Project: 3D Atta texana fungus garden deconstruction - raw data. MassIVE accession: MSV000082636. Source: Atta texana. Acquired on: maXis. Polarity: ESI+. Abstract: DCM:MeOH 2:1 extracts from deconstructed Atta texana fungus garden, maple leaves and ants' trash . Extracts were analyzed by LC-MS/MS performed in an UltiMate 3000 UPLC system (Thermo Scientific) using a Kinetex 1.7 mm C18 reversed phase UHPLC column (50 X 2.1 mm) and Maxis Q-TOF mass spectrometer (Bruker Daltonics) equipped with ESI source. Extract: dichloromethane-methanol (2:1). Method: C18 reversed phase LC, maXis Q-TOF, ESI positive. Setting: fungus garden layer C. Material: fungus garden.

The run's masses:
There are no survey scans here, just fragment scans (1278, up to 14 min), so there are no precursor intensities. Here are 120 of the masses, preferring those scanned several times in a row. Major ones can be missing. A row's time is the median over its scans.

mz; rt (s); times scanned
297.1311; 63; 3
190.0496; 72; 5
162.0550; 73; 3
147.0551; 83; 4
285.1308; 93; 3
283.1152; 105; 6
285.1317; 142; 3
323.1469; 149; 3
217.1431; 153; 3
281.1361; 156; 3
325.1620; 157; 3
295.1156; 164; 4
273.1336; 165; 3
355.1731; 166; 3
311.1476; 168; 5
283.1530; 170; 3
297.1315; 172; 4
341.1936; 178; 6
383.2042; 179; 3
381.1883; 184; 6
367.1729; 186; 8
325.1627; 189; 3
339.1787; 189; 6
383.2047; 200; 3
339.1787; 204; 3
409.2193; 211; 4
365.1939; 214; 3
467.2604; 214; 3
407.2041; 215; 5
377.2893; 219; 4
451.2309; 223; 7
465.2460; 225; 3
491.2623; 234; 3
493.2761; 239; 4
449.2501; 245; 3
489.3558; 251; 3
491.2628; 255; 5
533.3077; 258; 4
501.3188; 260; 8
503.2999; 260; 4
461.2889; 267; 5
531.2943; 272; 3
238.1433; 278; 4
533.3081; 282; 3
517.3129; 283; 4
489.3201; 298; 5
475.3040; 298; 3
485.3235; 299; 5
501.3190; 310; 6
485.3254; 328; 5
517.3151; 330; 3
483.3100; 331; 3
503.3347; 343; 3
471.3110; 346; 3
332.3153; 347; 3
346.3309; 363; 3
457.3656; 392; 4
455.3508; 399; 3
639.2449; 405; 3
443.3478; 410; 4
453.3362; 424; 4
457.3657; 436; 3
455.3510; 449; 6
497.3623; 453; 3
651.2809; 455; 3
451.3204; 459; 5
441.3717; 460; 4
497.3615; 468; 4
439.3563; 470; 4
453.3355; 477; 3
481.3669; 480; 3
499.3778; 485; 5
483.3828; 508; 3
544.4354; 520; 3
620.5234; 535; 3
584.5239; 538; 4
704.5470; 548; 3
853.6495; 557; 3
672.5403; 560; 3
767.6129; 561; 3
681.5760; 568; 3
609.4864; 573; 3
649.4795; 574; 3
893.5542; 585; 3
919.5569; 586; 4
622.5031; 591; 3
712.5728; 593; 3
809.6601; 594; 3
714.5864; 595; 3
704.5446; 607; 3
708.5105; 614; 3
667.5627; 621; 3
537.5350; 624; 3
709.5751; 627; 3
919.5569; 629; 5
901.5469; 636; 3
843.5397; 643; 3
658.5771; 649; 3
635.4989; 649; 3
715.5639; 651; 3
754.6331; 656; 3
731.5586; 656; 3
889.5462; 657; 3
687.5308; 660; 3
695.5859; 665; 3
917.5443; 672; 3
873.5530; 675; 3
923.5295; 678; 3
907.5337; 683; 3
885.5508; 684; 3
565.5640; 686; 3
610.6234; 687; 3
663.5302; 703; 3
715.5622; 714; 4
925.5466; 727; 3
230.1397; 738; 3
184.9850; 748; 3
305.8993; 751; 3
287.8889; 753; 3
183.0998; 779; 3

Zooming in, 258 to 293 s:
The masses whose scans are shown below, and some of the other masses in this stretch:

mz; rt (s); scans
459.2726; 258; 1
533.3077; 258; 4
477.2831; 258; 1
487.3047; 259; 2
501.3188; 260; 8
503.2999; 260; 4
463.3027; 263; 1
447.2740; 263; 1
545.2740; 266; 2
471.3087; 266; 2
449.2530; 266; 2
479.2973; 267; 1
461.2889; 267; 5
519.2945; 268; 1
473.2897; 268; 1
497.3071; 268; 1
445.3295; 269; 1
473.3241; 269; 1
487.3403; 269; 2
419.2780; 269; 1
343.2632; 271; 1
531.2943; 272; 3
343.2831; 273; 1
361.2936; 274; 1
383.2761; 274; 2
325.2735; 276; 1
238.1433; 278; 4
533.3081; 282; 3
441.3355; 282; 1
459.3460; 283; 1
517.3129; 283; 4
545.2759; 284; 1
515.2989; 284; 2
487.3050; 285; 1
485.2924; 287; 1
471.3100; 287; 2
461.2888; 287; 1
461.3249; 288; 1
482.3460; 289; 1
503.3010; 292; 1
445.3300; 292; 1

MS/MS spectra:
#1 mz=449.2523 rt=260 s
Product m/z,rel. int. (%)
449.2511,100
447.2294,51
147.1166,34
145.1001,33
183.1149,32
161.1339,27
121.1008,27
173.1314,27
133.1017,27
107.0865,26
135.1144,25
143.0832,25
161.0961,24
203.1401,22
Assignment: Ion formula probably C25H37O7+.

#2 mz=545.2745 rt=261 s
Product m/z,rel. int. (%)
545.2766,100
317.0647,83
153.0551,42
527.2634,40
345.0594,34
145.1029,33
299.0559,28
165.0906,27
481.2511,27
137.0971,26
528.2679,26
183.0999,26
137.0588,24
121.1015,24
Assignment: The ion is C30H41O9+.

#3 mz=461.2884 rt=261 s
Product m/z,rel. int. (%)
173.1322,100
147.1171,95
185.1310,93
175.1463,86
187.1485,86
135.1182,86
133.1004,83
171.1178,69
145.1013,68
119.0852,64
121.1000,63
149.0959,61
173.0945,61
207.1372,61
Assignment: Ion formula probably C27H41O6+. A better scan would help confirm this. Estimated probability 0.89.
Annotated peaks:
- 119.0852 C9H11+
- 149.0959 C10H13O+
- 173.1322 C13H17+
- 187.1485 C14H19+
- 207.1372 C13H19O2+

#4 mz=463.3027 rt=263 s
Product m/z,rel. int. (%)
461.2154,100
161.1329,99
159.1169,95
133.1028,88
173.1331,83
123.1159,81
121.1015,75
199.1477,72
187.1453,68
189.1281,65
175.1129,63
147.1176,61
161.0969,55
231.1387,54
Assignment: Ion formula probably C27H43O6+. A better scan would help confirm this. Estimated probability 0.79.
Annotated peaks:
- 123.1159 C9H15+
- 159.1169 C12H15+
- 161.0969 C11H13O+
- 161.1329 C12H17+
- 173.1331 C13H17+
- 189.1281 C13H17O+
- 199.1477 C15H19+
- 231.1387 C15H19O2+

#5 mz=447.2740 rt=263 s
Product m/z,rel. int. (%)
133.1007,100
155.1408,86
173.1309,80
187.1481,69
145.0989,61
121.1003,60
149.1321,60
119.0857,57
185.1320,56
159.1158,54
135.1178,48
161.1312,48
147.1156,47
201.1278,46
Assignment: Ion formula probably C26H39O6+. A better scan would help confirm this.

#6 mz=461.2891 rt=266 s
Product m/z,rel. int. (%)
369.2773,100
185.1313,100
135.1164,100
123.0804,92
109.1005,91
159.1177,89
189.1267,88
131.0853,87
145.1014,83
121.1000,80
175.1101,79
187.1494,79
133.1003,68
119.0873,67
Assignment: Ion formula probably C27H41O6+.

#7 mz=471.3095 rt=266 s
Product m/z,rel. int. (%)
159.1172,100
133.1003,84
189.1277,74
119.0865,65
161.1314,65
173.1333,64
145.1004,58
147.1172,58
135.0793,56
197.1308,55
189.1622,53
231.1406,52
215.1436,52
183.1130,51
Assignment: Ion formula probably C29H43O5+. Estimated probability 0.86.
Annotated peaks:
- 159.1172 C12H15+
- 161.1314 C12H17+
- 173.1333 C13H17+
- 189.1277 C13H17O+
- 215.1436 C15H19O+

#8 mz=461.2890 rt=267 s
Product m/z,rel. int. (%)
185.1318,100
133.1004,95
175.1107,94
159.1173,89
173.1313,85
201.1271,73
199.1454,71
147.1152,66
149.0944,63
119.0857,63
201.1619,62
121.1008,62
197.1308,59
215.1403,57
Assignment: Ion formula probably C27H41O6+. Estimated probability 0.82.
Annotated peaks:
- 119.0857 C9H11+
- 159.1173 C12H15+
- 175.1107 C12H15O+
- 185.1318 C14H17+
- 201.1271 C14H17O+

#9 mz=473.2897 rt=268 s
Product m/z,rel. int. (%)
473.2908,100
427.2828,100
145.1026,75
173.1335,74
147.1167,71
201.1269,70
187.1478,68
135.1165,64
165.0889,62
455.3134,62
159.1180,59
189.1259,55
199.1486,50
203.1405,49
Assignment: Ion formula probably C28H41O6+. Estimated probability 0.83.
Annotated peaks:
- 187.1478 C14H19+
- 199.1486 C15H19+
- 201.1269 C14H17O+
- 427.2828 C27H39O4+ (CH2O2 lost)
- 473.2908 precursor

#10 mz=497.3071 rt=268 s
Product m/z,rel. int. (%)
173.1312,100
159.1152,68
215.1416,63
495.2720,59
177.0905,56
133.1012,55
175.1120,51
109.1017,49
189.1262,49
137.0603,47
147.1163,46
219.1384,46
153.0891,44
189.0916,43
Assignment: Ion formula probably C27H45O8+. This ion alone may not settle the call.

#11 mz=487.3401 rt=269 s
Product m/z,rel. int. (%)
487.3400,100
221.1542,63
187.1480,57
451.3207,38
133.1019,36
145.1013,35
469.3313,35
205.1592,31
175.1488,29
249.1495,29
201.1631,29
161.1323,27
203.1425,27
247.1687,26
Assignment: Ion formula probably C30H47O5+. Estimated probability 0.89.
Annotated peaks:
- 161.1323 C12H17+
- 175.1488 C13H19+
- 187.1480 C14H19+
- 201.1631 C15H21+
- 203.1425 C14H19O+
- 205.1592 C14H21O+
- 221.1542 C14H21O2+
- 247.1687 C16H23O2+
- 249.1495 C15H21O3+
- 451.3207 C30H43O3+ (2 H2O lost)
- 469.3313 C30H45O4+ (H2O lost)
- 487.3400 precursor

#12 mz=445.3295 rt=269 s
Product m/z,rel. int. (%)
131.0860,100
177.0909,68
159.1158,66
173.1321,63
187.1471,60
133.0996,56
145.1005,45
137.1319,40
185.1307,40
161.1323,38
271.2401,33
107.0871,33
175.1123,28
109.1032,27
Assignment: Ion formula probably C28H45O4+. Estimated probability 0.81.
Annotated peaks:
- 131.0860 C10H11+
- 137.1319 C10H17+
- 159.1158 C12H15+
- 161.1323 C12H17+
- 173.1321 C13H17+
- 175.1123 C12H15O+
- 177.0909 C11H13O2+
- 187.1471 C14H19+

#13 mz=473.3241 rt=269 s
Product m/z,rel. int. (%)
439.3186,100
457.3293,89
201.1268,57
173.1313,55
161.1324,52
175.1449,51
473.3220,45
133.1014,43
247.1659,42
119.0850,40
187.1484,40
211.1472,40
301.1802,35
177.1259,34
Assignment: Ion formula probably C29H45O5+.

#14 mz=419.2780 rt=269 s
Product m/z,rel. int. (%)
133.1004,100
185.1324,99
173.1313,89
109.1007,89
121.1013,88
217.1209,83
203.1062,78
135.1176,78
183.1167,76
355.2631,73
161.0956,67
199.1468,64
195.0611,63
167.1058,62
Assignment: Ion formula probably C25H39O5+. Estimated probability 0.90.
Annotated peaks:
- 109.1007 C8H13+
- 161.0956 C11H13O+
- 167.1058 C10H15O2+
- 183.1167 C14H15+
- 185.1324 C14H17+
- 203.1062 C13H15O2+
- 355.2631 C24H35O2+ (CH2O2 + H2O lost)

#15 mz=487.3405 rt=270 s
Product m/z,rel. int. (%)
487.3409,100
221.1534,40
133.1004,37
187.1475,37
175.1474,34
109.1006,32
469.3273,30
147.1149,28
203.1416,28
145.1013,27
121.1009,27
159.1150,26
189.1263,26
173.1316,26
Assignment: Ion formula probably C30H47O5+. Estimated probability 0.89.
Annotated peaks:
- 109.1006 C8H13+
- 173.1316 C13H17+
- 175.1474 C13H19+
- 187.1475 C14H19+
- 189.1263 C13H17O+
- 221.1534 C14H21O2+
- 487.3409 precursor

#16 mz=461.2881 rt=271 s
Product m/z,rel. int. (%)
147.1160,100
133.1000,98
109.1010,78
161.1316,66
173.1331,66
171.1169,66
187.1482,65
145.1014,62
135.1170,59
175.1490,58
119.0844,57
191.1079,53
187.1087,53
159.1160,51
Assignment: Ion formula probably C27H41O6+. Estimated probability 0.67.
Annotated peaks:
- 109.1010 C8H13+
- 159.1160 C12H15+
- 161.1316 C12H17+
- 171.1169 C13H15+
- 173.1331 C13H17+
- 187.1482 C14H19+

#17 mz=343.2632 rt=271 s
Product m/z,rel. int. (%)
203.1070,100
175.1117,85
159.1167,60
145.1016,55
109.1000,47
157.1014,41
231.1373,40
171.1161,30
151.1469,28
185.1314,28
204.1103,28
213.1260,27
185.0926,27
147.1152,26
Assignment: Ion formula probably C23H35O2+. A better scan would help confirm this. Estimated probability 0.77.
Annotated peaks:
- 157.1014 C12H13+
- 159.1167 C12H15+
- 171.1161 C13H15+
- 175.1117 C12H15O+
- 185.1314 C14H17+
- 203.1070 C13H15O2+
- 231.1373 C15H19O2+

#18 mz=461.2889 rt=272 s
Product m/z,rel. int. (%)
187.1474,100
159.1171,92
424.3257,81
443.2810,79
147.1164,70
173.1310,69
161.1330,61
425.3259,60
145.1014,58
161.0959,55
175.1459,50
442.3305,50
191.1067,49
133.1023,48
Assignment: Ion formula probably C27H41O6+.

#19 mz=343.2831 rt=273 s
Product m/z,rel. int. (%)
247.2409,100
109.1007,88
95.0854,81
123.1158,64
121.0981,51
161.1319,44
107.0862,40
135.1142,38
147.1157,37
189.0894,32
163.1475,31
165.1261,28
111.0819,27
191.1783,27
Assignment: Ion formula probably C20H39O4+.

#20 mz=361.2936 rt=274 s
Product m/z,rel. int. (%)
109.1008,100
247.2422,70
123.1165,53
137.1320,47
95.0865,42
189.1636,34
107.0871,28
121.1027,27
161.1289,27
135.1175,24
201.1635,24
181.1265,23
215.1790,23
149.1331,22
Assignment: Ion formula probably C20H41O5+. This ion alone may not settle the call.

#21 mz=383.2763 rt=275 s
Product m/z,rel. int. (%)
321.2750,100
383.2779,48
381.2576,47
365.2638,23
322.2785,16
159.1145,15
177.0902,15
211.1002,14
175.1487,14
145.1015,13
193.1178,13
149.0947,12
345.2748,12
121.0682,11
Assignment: Formula: undetermined. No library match.

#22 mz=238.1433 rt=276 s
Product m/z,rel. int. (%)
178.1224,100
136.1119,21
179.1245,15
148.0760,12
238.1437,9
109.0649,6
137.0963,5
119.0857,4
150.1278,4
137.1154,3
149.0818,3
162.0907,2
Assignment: C13H20NO3+; most likely C13H19NO3 as [M+H]+. No structure assigned. Estimated probability 0.86.
Annotated peaks:
- 109.0649 C7H9O+
- 136.1119 C9H14N+
- 137.0963 C9H13O+
- 148.0760 C9H10NO+ (C4H10O2 lost)
- 178.1224 C11H16NO+ (C2H4O2 lost)
- 238.1437 precursor

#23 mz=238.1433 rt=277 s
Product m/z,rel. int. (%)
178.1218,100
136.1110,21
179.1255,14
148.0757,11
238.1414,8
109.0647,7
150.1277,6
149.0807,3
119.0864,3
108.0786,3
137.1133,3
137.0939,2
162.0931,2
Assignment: C13H20NO3+; most likely C13H19NO3 as [M+H]+. No structure assigned. A better scan would help confirm this. Estimated probability 0.83.
Annotated peaks:
- 109.0647 C7H9O+
- 136.1110 C9H14N+
- 148.0757 C9H10NO+ (C4H10O2 lost)
- 150.1277 C10H16N+ (C3H4O3 lost)
- 178.1218 C11H16NO+ (C2H4O2 lost)
- 238.1414 precursor

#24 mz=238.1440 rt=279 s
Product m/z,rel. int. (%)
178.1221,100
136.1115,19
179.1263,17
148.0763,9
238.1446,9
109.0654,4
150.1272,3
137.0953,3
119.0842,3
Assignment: C13H20NO3+; most likely C13H19NO3 as [M+H]+. No structure assigned. Estimated probability 0.85.
Annotated peaks:
- 109.0654 C7H9O+
- 136.1115 C9H14N+
- 148.0763 C9H10NO+ (C4H10O2 lost)
- 178.1221 C11H16NO+ (C2H4O2 lost)
- 238.1446 precursor

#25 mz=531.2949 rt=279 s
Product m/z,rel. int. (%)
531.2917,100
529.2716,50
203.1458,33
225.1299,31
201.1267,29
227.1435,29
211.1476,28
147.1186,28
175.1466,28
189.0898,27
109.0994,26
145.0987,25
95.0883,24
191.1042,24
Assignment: Ion formula probably C30H43O8+.

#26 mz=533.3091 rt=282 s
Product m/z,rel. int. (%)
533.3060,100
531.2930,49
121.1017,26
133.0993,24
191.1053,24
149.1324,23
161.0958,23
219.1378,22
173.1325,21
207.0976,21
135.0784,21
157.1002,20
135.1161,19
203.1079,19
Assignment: By mass alone: 173.1325 C13H17+, 149.1324 C11H17+. Formula: undetermined. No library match.

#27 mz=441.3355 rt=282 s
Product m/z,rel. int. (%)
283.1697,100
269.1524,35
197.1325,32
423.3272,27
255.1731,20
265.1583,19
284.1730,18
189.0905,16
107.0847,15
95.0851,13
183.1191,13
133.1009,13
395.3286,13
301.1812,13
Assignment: The ion is C29H45O3+. Estimated probability 0.99.
Annotated peaks:
- 95.0851 C7H11+
- 107.0847 C8H11+
- 189.0905 C12H13O2+
- 197.1325 C15H17+
- 255.1731 C18H23O+
- 269.1524 C18H21O2+
- 283.1697 C19H23O2+
- 395.3286 C28H43O+ (CH2O2 lost)
- 423.3272 C29H43O2+ (H2O lost)

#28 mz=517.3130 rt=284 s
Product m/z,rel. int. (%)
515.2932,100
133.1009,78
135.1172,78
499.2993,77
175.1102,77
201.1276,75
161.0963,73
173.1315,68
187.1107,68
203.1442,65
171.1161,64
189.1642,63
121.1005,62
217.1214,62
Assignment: Ion formula probably C30H45O7+. A better scan would help confirm this.

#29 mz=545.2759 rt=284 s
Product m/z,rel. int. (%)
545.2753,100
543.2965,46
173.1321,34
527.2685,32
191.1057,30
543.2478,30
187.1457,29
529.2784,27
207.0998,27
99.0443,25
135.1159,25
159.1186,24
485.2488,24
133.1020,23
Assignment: Ion formula probably C30H41O9+. A better scan would help confirm this.

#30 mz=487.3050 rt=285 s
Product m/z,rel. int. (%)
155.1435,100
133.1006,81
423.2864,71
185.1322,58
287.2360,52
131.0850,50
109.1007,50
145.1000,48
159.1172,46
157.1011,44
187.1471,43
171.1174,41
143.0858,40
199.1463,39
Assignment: The ion is C29H43O6+. Estimated probability 0.97.
Annotated peaks:
- 109.1007 C8H13+
- 131.0850 C10H11+
- 143.0858 C11H11+
- 155.1435 C10H19O+
- 157.1011 C12H13+
- 159.1172 C12H15+
- 171.1174 C13H15+
- 185.1322 C14H17+
- 187.1471 C14H19+
- 287.2360 C20H31O+

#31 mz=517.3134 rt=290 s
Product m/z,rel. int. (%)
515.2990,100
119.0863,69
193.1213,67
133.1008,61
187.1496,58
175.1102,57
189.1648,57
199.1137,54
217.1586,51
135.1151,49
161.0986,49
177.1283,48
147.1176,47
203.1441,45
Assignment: Ion formula probably C30H45O7+. A better scan would help confirm this.

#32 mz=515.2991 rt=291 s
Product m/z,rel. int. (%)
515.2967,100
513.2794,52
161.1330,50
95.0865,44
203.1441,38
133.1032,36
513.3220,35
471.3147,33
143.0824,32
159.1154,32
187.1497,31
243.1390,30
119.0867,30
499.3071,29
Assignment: Ion formula probably C30H43O7+.

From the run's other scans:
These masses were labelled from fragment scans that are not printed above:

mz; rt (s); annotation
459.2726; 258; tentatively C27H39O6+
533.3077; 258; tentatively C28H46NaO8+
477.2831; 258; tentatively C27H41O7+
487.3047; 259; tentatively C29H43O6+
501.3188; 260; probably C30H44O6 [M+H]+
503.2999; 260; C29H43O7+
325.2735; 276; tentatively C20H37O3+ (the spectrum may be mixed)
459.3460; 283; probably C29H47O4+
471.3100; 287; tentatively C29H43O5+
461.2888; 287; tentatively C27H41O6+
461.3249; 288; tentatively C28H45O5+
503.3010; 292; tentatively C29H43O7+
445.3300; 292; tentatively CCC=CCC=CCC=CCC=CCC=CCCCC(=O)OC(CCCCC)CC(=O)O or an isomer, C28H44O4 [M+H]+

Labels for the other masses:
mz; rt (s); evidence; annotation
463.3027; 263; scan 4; tentatively C27H43O6+
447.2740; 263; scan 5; tentatively C26H39O6+
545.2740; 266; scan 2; probably C30H41O9+
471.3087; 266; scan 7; tentatively C29H43O5+
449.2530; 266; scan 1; tentatively C25H37O7+
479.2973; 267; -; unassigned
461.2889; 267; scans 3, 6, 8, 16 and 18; tentatively C27H41O6+
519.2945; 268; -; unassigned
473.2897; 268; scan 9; tentatively C28H41O6+
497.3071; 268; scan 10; tentatively C27H45O8+
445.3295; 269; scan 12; tentatively C28H45O4+
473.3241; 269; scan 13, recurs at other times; tentatively C29H45O5+ (perhaps background, or a peak's tail)
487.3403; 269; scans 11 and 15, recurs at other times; tentatively C30H47O5+ (perhaps background, or a peak's tail)
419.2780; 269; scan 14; tentatively C25H39O5+
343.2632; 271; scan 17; tentatively C23H35O2+
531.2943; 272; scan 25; tentatively C30H43O8+
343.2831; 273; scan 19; tentatively C20H39O4+
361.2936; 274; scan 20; tentatively C20H41O5+
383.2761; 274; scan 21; unassigned
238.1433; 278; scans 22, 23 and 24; probably C13H19NO3 [M+H]+
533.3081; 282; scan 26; unassigned
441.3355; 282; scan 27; C29H45O3+
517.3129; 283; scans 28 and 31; tentatively C30H45O7+
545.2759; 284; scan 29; tentatively C30H41O9+
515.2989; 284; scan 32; tentatively C30H43O7+
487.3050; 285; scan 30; C29H43O6+
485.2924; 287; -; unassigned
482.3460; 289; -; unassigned